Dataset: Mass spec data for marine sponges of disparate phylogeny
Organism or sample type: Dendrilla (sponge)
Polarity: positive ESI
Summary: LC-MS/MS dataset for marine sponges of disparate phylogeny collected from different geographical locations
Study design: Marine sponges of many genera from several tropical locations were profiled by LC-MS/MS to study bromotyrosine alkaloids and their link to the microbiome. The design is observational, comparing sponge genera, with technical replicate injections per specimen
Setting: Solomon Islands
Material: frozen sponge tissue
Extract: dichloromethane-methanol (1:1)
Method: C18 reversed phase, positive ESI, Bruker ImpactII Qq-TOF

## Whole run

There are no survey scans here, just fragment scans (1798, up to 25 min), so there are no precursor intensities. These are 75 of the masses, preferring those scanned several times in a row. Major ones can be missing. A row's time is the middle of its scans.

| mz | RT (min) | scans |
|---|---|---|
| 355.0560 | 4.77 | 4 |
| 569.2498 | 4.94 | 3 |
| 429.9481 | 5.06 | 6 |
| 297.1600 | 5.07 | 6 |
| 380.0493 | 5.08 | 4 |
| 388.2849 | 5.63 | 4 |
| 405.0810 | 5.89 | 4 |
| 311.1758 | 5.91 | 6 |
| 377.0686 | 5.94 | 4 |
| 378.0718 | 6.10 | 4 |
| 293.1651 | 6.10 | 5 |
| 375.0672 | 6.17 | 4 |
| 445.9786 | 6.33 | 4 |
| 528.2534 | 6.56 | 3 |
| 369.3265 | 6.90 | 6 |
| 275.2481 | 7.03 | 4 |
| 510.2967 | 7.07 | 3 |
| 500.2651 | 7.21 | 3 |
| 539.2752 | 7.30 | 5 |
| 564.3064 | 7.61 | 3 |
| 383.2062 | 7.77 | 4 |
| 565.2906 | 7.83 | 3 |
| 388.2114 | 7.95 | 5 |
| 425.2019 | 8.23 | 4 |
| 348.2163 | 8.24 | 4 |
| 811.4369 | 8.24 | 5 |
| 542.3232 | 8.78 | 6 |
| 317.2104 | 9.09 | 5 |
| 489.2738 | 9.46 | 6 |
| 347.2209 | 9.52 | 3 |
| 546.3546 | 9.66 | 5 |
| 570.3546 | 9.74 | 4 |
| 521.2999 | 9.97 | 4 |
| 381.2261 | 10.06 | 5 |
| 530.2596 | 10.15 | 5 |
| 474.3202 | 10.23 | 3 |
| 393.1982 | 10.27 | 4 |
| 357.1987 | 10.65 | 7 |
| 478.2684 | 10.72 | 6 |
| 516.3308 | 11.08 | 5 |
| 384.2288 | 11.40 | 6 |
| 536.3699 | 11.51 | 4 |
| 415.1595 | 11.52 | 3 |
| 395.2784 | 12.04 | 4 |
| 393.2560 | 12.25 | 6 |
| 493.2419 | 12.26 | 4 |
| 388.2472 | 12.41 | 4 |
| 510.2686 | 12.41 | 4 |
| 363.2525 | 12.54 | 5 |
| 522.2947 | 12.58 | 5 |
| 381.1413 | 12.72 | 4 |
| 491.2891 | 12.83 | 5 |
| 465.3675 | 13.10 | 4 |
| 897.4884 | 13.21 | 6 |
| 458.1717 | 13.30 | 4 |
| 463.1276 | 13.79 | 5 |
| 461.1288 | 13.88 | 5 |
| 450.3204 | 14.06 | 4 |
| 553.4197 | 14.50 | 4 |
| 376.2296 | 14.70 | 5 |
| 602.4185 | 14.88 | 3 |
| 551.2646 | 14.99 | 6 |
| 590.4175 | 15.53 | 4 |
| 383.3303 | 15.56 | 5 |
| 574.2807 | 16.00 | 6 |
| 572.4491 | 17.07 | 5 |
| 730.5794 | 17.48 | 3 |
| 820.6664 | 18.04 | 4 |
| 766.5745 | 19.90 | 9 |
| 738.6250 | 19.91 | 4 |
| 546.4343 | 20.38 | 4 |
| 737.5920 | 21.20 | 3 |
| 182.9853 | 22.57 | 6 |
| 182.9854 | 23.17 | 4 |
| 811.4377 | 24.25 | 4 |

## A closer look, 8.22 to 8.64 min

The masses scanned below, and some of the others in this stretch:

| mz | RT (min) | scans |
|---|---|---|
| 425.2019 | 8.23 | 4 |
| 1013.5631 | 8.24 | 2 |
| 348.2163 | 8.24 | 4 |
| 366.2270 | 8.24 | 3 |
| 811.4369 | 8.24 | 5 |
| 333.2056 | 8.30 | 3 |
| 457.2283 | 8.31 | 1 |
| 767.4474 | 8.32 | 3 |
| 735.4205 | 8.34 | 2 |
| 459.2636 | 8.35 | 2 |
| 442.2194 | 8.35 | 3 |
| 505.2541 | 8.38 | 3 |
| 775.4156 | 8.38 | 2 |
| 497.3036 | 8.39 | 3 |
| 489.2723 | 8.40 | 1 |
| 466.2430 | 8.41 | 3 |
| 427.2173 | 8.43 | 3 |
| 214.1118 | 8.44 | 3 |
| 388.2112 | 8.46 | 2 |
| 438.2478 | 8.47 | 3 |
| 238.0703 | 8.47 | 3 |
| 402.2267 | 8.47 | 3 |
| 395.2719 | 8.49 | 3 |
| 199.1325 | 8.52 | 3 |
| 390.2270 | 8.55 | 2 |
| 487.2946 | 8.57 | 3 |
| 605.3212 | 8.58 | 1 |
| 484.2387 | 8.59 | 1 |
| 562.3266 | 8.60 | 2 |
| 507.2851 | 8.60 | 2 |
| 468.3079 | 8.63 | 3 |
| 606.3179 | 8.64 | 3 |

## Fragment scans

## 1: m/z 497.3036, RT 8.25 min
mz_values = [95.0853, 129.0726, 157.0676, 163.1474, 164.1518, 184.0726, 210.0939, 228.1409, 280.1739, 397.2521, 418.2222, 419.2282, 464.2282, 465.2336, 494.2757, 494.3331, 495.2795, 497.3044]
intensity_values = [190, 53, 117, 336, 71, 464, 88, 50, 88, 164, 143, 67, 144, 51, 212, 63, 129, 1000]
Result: Fragments with one fitting formula: 163.1474 C12H19+, 95.0853 C7H11+. No formula scored well. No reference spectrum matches.

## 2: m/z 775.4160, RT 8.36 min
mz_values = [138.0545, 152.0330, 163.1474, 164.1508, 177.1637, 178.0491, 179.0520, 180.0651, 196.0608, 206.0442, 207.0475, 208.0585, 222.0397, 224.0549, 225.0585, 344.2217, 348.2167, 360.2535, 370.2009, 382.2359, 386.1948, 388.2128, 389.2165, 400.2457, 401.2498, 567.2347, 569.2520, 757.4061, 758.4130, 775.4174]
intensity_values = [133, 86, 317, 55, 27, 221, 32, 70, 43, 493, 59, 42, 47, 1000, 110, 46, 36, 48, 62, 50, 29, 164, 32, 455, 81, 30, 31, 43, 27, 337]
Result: Ion C44H59N2O10+, likely [2M+H]+ of C22H29NO5; structure open. Another ion of the same compound would help confirm this. Estimated probability 0.74.
Peak formulas, by exact mass: m/z 138.0545 C7H8NO2+ | m/z 152.0330 C7H6NO3+ | m/z 163.1474 C12H19+ | m/z 178.0491 C9H8NO3+ | m/z 180.0651 C9H10NO3+ | m/z 196.0608 C9H10NO4+ | m/z 206.0442 C10H8NO4+ | m/z 222.0397 C10H8NO5+ | m/z 224.0549 C10H10NO5+ | m/z 344.2217 C21H30NO3+ | m/z 360.2535 C22H34NO3+ | m/z 370.2009 C22H28NO4+ | m/z 382.2359 C24H32NO3+ | m/z 388.2128 C25H28N2O2+• | m/z 400.2457 C24H34NO4+ | m/z 757.4061 C44H57N2O9+ | m/z 775.4174 C44H59N2O10+ precursor

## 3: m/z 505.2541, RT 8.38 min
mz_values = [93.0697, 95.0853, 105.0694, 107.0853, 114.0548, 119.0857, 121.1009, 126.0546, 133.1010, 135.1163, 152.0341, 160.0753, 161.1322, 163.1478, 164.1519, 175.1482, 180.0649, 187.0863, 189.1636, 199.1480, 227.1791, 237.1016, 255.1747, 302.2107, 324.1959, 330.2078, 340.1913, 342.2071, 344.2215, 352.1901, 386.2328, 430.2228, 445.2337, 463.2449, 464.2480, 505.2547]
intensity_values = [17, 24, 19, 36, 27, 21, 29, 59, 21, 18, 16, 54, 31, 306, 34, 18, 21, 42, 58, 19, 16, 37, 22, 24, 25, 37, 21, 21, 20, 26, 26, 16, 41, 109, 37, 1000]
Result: Losses from the precursor: C2H4O2 to 445.2337. Fragments with one fitting formula: 163.1478 C12H19+, 161.1322 C12H17+, 135.1163 C10H15+, 133.1010 C10H13+, 126.0546 C6H8NO2+, 121.1009 C9H13+, 119.0857 C9H11+, 114.0548 C5H8NO2+, 107.0853 C8H11+, 105.0694 C8H9+, 95.0853 C7H11+, 93.0697 C7H9+. No formula scored well. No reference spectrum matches.

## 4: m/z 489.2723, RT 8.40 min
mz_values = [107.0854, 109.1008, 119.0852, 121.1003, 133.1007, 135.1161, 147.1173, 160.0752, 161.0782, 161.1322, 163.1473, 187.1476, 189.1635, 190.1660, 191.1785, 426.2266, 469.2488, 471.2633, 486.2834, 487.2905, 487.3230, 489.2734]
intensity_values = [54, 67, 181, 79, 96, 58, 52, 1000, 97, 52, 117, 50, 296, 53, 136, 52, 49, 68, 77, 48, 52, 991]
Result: Fragments with one fitting formula: 163.1473 C12H19+, 161.1322 C12H17+, 135.1161 C10H15+, 133.1007 C10H13+, 121.1003 C9H13+, 119.0852 C9H11+, 109.1008 C8H13+, 107.0854 C8H11+. Ranked ion formulas (unconfirmed): C30H37N2O4+, score 0.21. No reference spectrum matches.

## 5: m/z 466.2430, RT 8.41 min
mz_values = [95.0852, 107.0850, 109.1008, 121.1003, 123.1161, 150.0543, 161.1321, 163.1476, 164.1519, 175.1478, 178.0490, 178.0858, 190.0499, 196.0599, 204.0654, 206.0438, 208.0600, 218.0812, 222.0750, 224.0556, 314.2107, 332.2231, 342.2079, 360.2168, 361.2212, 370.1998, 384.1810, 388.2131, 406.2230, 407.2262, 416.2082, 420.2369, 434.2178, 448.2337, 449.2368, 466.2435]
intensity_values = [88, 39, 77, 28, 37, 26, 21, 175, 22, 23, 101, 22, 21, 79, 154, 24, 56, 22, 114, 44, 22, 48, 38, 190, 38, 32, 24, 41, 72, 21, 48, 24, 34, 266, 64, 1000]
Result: Best ion formula, uncertain: C24H36NO8+. Estimated probability 0.76.
Peak formulas, by exact mass: m/z 95.0852 C7H11+ | m/z 107.0850 C8H11+ | m/z 109.1008 C8H13+ | m/z 121.1003 C9H13+ | m/z 123.1161 C9H15+ | m/z 150.0543 C8H8NO2+ | m/z 161.1321 C12H17+ | m/z 163.1476 C12H19+ | m/z 175.1478 C13H19+ | m/z 178.0490 C9H8NO3+ | m/z 178.0858 C10H12NO2+ | m/z 190.0499 C10H8NO3+ | m/z 196.0599 C9H10NO4+ | m/z 204.0654 C11H10NO3+ | m/z 206.0438 C10H8NO4+ | m/z 208.0600 C10H10NO4+ | m/z 218.0812 C12H12NO3+ | m/z 222.0750 C11H12NO4+ | m/z 224.0556 C10H10NO5+ | m/z 314.2107 C20H28NO2+ | m/z 360.2168 C21H30NO4+ | m/z 370.1998 C22H28NO4+ | m/z 384.1810 C22H26NO5+ | m/z 406.2230 C22H32NO6+ | m/z 420.2369 C23H34NO6+ | m/z 434.2178 C23H32NO7+ | m/z 448.2337 C24H34NO7+ | m/z 466.2435 C24H36NO8+ precursor

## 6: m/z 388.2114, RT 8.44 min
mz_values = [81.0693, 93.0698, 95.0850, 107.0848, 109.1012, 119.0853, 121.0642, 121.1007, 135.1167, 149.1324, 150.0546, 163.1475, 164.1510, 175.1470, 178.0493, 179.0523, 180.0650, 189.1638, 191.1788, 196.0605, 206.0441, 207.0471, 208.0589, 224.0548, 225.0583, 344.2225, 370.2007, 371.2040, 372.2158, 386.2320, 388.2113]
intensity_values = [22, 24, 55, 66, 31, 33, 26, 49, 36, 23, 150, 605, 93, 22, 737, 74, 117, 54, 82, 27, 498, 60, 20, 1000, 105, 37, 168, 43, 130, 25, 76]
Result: Comes out with scan 2, and the two masses fit one molecule, C22H29NO5, as [2M+H]+ there and [M+H]+ here. So this ion is probably C22H30NO5+.
Peak formulas, by exact mass: m/z 95.0850 C7H11+ | m/z 107.0848 C8H11+ | m/z 121.1007 C9H13+ | m/z 150.0546 C8H8NO2+ | m/z 163.1475 C12H19+ | m/z 178.0493 C9H8NO3+ | m/z 180.0650 C9H10NO3+ | m/z 189.1638 C14H21+ | m/z 191.1788 C14H23+ | m/z 206.0441 C10H8NO4+ | m/z 224.0548 C10H10NO5+ | m/z 370.2007 C22H28NO4+ | m/z 388.2113 C22H30NO5+ precursor

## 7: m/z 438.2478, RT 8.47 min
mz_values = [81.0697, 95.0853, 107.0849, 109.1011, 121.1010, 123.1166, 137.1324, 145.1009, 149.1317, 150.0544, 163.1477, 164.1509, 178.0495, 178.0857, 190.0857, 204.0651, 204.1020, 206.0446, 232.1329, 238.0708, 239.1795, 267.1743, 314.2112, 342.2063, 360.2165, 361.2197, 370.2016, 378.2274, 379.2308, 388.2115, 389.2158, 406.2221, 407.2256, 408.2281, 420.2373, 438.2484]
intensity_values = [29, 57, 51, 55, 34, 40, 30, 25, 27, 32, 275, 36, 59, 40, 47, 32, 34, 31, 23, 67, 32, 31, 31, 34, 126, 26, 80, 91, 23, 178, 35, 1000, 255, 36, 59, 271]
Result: Ion C23H36NO7+, likely [M+H]+ of C23H35NO7; structure open. Estimated probability 0.85.
Peak formulas, by exact mass: m/z 95.0853 C7H11+ | m/z 107.0849 C8H11+ | m/z 109.1011 C8H13+ | m/z 163.1477 C12H19+ | m/z 178.0495 C9H8NO3+ | m/z 190.0857 C11H12NO2+ | m/z 238.0708 C11H12NO5+ | m/z 360.2165 C21H30NO4+ | m/z 370.2016 C22H28NO4+ | m/z 378.2274 C21H32NO5+ | m/z 388.2115 C22H30NO5+ | m/z 406.2221 C22H32NO6+ | m/z 420.2373 C23H34NO6+ | m/z 438.2484 C23H36NO7+ precursor

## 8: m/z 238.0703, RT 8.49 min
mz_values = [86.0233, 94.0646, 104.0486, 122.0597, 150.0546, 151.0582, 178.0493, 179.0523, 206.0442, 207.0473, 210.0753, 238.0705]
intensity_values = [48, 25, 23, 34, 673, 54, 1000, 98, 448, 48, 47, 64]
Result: The ion is C11H12NO5+. Estimated probability 0.95.
Peak formulas, by exact mass: m/z 86.0233 C3H4NO2+ | m/z 150.0546 C8H8NO2+ | m/z 178.0493 C9H8NO3+ | m/z 206.0442 C10H8NO4+ | m/z 210.0753 C10H12NO4+ | m/z 238.0705 C11H12NO5+ precursor

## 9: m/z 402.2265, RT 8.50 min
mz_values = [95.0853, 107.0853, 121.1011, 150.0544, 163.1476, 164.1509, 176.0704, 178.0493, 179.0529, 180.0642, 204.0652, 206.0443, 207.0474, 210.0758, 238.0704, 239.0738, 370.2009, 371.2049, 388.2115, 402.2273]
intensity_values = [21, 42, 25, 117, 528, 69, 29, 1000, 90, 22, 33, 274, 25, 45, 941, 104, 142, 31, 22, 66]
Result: Elutes with scan 7, and the two masses fit one molecule, C23H35NO7, as [M+H]+ there and [M+H-2H2O]+ here. That would make the ion C23H32NO5+.
Peak formulas, by exact mass: m/z 107.0853 C8H11+ | m/z 150.0544 C8H8NO2+ | m/z 163.1476 C12H19+ | m/z 178.0493 C9H8NO3+ | m/z 206.0443 C10H8NO4+ | m/z 210.0758 C10H12NO4+ | m/z 238.0704 C11H12NO5+ | m/z 370.2009 C22H28NO4+ | m/z 402.2273 C23H32NO5+ precursor

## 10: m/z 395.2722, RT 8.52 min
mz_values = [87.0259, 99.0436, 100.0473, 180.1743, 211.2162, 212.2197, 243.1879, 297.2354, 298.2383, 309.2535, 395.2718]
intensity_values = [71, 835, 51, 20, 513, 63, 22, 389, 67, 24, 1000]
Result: Ranked ion formulas (unconfirmed): C22H39N2O2S+, score 0.56. The first would be C22H38N2O2S as [M+H]+. Assuming C22H39N2O2S+: assigned ions: 297.2354 C17H33N2S+, 211.2162 C13H27N2+, 99.0436 C5H7O2+, 87.0259 C4H7S+. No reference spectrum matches.

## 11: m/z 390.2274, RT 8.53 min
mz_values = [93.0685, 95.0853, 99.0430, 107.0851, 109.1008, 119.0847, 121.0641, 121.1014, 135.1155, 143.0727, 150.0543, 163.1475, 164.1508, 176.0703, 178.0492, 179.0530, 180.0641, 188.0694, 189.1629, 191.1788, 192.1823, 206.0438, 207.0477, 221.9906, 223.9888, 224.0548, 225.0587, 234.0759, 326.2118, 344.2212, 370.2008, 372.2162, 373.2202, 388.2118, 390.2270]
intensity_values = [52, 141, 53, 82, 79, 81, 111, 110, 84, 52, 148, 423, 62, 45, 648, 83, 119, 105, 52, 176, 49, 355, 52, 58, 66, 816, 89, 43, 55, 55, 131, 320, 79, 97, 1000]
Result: Formula only (level 4): ion C22H32NO5+; adduct uncertain.
Peak formulas, by exact mass: m/z 95.0853 C7H11+ | m/z 99.0430 C5H7O2+ | m/z 107.0851 C8H11+ | m/z 109.1008 C8H13+ | m/z 119.0847 C9H11+ | m/z 121.0641 C8H9O+ | m/z 121.1014 C9H13+ | m/z 135.1155 C10H15+ | m/z 150.0543 C8H8NO2+ | m/z 163.1475 C12H19+ | m/z 176.0703 C10H10NO2+ | m/z 178.0492 C9H8NO3+ | m/z 180.0641 C9H10NO3+ | m/z 188.0694 C11H10NO2+ | m/z 189.1629 C14H21+ | m/z 191.1788 C14H23+ | m/z 206.0438 C10H8NO4+ | m/z 224.0548 C10H10NO5+ | m/z 234.0759 C12H12NO4+ | m/z 326.2118 C21H28NO2+ | m/z 344.2212 C21H30NO3+ | m/z 372.2162 C22H30NO4+ | m/z 390.2270 C22H32NO5+ precursor

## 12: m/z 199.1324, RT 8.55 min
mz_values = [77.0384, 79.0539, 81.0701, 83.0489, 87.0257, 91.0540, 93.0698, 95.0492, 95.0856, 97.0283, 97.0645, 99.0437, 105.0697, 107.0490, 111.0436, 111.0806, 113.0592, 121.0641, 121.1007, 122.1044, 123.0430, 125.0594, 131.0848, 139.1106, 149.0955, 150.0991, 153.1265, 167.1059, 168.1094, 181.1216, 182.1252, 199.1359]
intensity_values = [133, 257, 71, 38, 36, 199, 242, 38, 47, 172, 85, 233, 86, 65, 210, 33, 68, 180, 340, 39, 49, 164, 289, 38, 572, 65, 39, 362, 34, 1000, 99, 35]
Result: The ion is C11H19O3+. Estimated probability 1.00.
Peak formulas, by exact mass: m/z 77.0384 C6H5+ | m/z 79.0539 C6H7+ | m/z 81.0701 C6H9+ | m/z 91.0540 C7H7+ | m/z 93.0698 C7H9+ | m/z 95.0856 C7H11+ | m/z 97.0283 C5H5O2+ | m/z 97.0645 C6H9O+ | m/z 99.0437 C5H7O2+ | m/z 105.0697 C8H9+ | m/z 107.0490 C7H7O+ | m/z 111.0436 C6H7O2+ | m/z 113.0592 C6H9O2+ | m/z 121.0641 C8H9O+ | m/z 121.1007 C9H13+ | m/z 125.0594 C7H9O2+ | m/z 131.0848 C10H11+ | m/z 149.0955 C10H13O+ | m/z 167.1059 C10H15O2+ | m/z 181.1216 C11H17O2+

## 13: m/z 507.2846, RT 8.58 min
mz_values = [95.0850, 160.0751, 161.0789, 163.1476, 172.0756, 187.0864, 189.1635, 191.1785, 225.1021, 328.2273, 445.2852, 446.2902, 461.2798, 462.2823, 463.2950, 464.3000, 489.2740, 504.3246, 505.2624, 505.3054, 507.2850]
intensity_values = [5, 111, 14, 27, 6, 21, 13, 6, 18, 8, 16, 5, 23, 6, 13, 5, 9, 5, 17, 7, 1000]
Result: Best ion formula, uncertain: C30H39N2O5+. Estimated probability 0.51.
Peak formulas, by exact mass: m/z 95.0850 C7H11+ | m/z 160.0751 C10H10NO+ | m/z 163.1476 C12H19+ | m/z 172.0756 C11H10NO+ | m/z 187.0864 C11H11N2O+ | m/z 189.1635 C14H21+ | m/z 191.1785 C14H23+ | m/z 225.1021 C14H13N2O+ | m/z 328.2273 C21H30NO2+ | m/z 445.2852 C29H37N2O2+ | m/z 461.2798 C29H37N2O3+ | m/z 463.2950 C29H39N2O3+ | m/z 489.2740 C30H37N2O4+ | m/z 507.2850 C30H39N2O5+ precursor

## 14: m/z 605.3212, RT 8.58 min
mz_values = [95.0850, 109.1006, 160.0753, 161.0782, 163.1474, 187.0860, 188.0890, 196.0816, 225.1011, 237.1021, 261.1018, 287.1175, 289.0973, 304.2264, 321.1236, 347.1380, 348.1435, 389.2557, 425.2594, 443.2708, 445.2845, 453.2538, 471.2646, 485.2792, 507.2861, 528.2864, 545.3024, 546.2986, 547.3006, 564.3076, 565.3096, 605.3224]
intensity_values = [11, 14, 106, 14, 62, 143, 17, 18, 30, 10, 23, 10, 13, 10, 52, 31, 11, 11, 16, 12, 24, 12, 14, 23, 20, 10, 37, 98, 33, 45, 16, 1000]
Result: Losses from the precursor: C6H12O6 to 425.2594. Fragments with one fitting formula: 163.1474 C12H19+, 109.1006 C8H13+, 95.0850 C7H11+. No formula scored well. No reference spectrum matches.

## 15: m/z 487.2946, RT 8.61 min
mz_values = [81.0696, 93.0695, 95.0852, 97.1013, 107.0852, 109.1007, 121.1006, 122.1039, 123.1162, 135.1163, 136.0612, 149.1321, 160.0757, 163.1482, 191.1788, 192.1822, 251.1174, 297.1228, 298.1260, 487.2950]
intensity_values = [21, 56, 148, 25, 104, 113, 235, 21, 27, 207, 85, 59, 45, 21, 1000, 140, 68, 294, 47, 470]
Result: Fragments with one fitting formula: 149.1321 C11H17+, 135.1163 C10H15+, 121.1006 C9H13+, 109.1007 C8H13+, 107.0852 C8H11+, 95.0852 C7H11+, 93.0695 C7H9+. No formula scored well. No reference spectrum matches.

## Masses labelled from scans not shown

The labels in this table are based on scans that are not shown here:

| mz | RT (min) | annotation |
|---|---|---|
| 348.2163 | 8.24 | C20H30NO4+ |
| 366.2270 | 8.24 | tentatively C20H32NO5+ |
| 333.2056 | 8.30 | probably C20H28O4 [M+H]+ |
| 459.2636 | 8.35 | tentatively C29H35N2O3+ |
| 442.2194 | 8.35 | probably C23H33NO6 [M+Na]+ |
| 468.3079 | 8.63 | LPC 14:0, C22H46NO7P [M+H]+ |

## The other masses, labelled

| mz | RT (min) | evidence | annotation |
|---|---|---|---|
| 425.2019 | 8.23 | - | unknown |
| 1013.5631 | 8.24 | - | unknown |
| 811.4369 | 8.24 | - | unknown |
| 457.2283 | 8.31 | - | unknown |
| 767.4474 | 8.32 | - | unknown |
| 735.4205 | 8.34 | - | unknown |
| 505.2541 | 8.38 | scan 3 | unknown |
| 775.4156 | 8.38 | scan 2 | probably C22H29NO5 [2M+H]+ |
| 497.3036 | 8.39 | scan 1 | unknown |
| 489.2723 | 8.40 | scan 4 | unknown |
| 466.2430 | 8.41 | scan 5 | tentatively C24H36NO8+ |
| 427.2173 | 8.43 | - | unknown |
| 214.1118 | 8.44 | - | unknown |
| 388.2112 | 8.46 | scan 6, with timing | probably [M+H]+ of the molecule that gives 775.4156 (C22H29NO5) |
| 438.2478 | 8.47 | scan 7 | probably C23H35NO7 [M+H]+ |
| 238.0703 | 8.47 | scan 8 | C11H12NO5+ |
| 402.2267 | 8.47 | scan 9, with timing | probably [M+H-2H2O]+ of the molecule that gives 438.2478 (C23H35NO7) |
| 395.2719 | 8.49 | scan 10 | unknown |
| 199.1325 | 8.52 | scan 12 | C11H19O3+ |
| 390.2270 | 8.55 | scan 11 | C22H32NO5+ |
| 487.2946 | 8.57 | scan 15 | unknown |
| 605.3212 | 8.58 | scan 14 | unknown |
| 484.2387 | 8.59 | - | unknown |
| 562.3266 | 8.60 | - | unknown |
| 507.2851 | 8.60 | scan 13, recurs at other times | tentatively C30H39N2O5+ (perhaps background, or a peak's tail) |
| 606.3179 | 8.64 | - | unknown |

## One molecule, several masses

- At 8.38 min, 2 masses probably come from one molecule, C22H29NO5: 775.4156 [2M+H]+ and 388.2112 [M+H]+.
- At 8.47 min, 2 masses probably come from one molecule, C23H35NO7: 438.2478 [M+H]+ and 402.2267 [M+H-2H2O]+.